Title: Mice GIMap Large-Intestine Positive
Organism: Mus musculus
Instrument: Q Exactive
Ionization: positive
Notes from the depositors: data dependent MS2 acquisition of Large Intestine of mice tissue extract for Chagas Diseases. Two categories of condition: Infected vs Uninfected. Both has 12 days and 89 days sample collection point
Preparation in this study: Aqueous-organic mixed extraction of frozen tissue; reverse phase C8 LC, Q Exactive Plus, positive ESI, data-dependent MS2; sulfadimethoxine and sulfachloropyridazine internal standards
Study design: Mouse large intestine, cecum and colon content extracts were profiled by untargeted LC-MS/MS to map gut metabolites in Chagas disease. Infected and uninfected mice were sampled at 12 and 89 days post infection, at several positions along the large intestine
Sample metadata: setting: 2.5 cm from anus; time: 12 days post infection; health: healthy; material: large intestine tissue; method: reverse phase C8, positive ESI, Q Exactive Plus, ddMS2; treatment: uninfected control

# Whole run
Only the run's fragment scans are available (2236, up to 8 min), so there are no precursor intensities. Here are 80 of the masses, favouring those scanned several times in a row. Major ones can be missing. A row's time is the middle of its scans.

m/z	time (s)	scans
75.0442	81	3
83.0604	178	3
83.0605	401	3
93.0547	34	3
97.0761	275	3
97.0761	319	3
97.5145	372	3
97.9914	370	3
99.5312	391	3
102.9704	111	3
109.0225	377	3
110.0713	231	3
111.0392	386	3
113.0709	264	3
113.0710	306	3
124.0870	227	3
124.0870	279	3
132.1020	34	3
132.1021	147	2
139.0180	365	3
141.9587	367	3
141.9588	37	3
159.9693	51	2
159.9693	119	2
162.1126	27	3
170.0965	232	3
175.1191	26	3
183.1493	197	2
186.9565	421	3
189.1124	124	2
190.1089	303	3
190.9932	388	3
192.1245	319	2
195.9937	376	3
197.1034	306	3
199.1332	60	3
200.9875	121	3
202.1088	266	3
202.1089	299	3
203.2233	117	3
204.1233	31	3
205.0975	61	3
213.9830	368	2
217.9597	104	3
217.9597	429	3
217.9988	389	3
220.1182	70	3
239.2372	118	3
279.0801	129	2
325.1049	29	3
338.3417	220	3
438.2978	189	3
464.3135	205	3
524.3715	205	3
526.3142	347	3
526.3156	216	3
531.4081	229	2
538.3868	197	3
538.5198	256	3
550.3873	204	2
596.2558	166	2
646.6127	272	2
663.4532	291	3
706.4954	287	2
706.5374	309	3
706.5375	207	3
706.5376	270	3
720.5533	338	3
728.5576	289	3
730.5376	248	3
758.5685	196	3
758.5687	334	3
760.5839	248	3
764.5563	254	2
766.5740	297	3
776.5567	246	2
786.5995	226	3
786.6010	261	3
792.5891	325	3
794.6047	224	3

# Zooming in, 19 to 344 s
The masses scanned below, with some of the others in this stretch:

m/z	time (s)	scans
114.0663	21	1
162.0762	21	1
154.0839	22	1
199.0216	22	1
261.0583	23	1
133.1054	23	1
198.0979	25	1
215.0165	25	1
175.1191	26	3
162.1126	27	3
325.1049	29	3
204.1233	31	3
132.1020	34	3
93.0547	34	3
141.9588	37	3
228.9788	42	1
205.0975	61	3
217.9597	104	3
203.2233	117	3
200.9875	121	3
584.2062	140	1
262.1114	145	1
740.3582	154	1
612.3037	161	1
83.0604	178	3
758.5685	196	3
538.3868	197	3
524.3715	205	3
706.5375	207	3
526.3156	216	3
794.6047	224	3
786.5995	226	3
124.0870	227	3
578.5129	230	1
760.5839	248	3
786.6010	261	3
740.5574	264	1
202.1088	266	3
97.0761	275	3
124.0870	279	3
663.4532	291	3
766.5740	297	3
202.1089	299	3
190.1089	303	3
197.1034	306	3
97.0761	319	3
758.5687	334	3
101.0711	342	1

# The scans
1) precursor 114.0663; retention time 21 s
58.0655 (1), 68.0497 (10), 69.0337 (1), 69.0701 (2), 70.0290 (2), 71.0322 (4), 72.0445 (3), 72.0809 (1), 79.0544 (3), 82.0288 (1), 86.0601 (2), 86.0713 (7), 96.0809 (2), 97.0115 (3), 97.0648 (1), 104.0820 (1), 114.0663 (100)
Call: Assigned product ions: 86.0713 C3H8N3+, 72.0445 C3H6NO+, 70.0290 C3H4NO+, 58.0655 C3H8N+. The ion is C4H8N3O+.

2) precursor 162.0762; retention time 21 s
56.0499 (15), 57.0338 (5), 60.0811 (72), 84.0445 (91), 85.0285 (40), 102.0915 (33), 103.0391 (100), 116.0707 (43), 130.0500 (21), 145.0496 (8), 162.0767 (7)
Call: Fragment formulas: 103.0391 C4H7O3+, 84.0445 C4H6NO+, 60.0811 C3H10N+. [M+H]+ of C6H11NO4; best candidate, uncertain: Glutamic acid gamma methyl ester, COC(=O)CCC(N)C(=O)O. (p = 0.68). Likely class: Carboxylic acids and derivatives.
Ranked candidates for C6H11NO4 [M+H]+:
  Glutamic acid gamma methyl ester, COC(=O)CCC(N)C(=O)O 0.68
  methyl glutamate, COC(=O)C(N)CCC(=O)O 0.03
  none of these 0.29

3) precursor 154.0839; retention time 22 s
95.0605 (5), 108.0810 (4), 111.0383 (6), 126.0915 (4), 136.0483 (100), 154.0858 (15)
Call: The ion is C6H13NNaO2+. Another ion of the same compound would help confirm this.

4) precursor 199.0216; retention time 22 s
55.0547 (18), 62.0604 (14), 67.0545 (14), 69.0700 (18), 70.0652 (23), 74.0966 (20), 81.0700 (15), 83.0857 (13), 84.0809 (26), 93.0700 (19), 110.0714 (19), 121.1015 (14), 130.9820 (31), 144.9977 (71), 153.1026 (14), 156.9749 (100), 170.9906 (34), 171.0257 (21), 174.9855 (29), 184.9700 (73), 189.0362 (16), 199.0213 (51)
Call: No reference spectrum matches. No confident formula. Neutral losses: CO to 171.0257, C2H4 to 170.9906, C3H6 to 156.9749.

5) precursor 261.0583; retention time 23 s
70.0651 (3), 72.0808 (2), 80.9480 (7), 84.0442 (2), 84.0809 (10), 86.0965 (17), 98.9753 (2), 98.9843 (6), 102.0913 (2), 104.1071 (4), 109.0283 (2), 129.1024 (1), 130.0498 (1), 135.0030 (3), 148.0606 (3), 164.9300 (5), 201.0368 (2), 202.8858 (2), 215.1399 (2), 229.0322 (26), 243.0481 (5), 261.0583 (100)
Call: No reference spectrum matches. No confident formula. Neutral losses: H2O to 243.0481, CH4O to 229.0322. Small ions: 109.0283 C6H5O2+, 84.0442 C4H6NO+, 70.0651 C4H8N+.

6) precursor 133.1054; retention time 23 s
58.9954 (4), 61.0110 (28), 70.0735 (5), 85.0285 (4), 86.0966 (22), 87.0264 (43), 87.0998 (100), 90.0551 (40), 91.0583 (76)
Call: The ion is C6H14NO2+. The selected precursor is its M+1 isotope peak.

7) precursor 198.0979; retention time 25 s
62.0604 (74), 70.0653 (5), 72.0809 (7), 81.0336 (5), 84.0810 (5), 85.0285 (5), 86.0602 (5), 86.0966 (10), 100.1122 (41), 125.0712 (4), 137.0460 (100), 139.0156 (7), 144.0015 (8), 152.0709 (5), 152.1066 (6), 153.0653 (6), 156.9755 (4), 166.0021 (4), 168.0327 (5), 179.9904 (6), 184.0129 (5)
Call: Best ion formula, uncertain: C6H16NO6+. Another ion of the same compound would help confirm this.

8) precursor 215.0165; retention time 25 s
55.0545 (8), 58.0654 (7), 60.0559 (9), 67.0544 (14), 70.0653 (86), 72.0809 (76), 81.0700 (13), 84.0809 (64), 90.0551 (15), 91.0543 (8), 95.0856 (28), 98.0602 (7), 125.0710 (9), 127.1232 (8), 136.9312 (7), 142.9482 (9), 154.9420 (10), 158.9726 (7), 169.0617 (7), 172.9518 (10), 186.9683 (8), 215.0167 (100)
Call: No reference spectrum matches. No confident formula.

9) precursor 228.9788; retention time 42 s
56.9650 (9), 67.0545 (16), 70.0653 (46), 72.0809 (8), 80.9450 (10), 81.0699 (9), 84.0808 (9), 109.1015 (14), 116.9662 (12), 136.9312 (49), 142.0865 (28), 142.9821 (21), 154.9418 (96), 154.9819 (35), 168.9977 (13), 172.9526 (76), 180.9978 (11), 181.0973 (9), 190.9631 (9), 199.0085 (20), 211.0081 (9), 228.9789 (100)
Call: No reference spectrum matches. No confident formula.

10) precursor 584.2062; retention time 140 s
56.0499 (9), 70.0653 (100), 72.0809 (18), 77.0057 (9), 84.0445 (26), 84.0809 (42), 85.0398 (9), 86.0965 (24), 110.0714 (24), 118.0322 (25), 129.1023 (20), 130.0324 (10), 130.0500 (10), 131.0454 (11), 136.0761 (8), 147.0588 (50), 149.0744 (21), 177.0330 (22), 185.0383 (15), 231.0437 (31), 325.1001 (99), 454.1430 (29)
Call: Fragment formulas: 147.0588 C5H11N2OS+, 70.0653 C4H8N+. Best ion formula, uncertain: C21H38N5O10S2+. (p = 0.59).
Ranked candidates for C21H37N5O10S2 [M+H]+:
  CC(C)(CO)C(O)C(=O)NCCC(=O)NCCSSCC(NC(=O)CCC(N)C(=O)O)C(=O)NCC(=O)O (in silico) 0.16
  none of these 0.84

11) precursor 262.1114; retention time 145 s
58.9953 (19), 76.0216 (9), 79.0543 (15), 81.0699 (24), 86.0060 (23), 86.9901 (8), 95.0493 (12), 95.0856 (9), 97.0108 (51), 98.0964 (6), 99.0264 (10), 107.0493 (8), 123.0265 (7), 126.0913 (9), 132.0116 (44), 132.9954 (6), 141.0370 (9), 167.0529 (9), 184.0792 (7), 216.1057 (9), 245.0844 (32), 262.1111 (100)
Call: Peaks explained: 245.0844 C11H17O4S+, 132.0116 C4H6NO2S+, 97.0108 C5H5S+, 86.0060 C3H4NS+, 81.0699 C6H9+, 58.9953 C2H3S+. Likely formula C11H19NO4S ([M+H]+, ion C11H20NO4S+). (p = 0.80). Likely class: Carboxylic acids and derivatives.
Ranked candidates for C11H19NO4S [M+H]+:
  COC(=O)CCCCCC1NC(C(=O)O)CS1 (in silico) 0.19
  none of these 0.81

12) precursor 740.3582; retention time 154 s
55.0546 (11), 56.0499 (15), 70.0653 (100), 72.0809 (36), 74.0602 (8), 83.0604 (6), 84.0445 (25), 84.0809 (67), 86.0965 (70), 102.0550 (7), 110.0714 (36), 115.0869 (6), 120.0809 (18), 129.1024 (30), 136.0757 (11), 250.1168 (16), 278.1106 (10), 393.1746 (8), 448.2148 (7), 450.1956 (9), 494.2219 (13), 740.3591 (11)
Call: Best ion formula, uncertain: C34H51N7NaO10+. Another ion of the same compound would help confirm this. (p = 0.71)

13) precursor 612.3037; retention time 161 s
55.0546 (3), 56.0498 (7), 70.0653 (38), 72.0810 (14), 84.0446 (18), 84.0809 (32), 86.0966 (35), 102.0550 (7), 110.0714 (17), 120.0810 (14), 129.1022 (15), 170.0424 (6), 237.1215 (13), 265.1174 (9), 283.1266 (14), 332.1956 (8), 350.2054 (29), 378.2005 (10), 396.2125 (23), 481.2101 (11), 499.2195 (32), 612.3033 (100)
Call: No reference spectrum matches. No confident formula. Small ions: 110.0714 C5H8N3+, 86.0966 C5H12N+, 84.0809 C5H10N+, 84.0446 C4H6NO+, 70.0653 C4H8N+.

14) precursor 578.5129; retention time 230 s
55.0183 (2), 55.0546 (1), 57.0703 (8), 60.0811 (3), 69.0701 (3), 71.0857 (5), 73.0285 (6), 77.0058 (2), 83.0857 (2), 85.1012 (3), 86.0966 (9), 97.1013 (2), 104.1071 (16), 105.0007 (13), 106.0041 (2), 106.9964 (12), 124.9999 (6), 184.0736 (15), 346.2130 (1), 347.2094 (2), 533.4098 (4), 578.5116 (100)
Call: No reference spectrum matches. No confident formula. Small ions: 104.1071 C5H14NO+, 86.0966 C5H12N+, 73.0285 C3H5O2+, 71.0857 C5H11+, 57.0703 C4H9+.

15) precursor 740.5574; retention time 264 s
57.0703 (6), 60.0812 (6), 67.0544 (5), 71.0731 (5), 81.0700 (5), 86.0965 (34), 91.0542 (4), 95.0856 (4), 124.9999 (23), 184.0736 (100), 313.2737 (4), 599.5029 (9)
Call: Peaks explained: 184.0736 C5H15NO4P+, 86.0965 C5H12N+. Probably PC O-34:4, C42H78NO7P, as [M+H]+. (p = 0.86)

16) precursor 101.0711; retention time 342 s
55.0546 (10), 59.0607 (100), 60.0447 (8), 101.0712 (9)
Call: Fragment formulas: 60.0447 C2H6NO+, 59.0607 C2H7N2+. Likely formula C4H8N2O ([M+H]+, ion C4H9N2O+). (p = 0.89)

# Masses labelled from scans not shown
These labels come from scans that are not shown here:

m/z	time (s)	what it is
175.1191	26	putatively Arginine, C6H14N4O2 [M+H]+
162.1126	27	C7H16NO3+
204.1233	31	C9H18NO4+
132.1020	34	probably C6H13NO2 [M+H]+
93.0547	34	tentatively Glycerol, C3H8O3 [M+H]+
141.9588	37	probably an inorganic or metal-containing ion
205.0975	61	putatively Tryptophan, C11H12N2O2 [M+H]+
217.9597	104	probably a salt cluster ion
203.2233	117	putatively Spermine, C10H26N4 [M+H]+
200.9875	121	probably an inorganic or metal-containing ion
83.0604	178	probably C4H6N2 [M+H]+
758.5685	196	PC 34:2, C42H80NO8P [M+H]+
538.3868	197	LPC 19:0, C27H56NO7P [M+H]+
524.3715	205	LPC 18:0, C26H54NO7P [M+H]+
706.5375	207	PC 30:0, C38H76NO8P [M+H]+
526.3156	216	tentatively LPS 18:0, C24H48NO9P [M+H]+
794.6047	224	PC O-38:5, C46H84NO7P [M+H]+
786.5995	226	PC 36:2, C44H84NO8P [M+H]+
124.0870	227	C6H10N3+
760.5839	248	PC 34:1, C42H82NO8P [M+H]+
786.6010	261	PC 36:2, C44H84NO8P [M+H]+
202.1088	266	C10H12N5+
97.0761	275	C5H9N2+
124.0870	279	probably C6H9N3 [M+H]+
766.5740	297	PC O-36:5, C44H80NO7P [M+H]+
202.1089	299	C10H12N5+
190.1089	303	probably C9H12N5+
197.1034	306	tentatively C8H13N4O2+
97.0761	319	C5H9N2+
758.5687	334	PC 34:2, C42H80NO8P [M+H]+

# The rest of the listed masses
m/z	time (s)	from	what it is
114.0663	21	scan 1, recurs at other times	probably C4H8N3O+ (perhaps background, or a peak's tail)
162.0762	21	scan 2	tentatively Glutamic acid gamma methyl ester, C6H11NO4 [M+H]+
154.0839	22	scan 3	probably C6H13NNaO2+
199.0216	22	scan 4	not assigned
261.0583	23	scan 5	not assigned
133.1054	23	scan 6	perhaps an isotope peak of C6H14NO2+
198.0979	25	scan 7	tentatively C6H16NO6+
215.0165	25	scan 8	not assigned
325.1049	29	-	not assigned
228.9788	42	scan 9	not assigned
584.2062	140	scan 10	tentatively C21H38N5O10S2+
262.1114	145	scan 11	probably C11H19NO4S [M+H]+
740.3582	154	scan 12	tentatively C34H51N7NaO10+
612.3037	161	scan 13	not assigned
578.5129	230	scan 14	not assigned
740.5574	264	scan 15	likely PC O-34:4, C42H78NO7P [M+H]+
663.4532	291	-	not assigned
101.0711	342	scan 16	probably C4H8N2O [M+H]+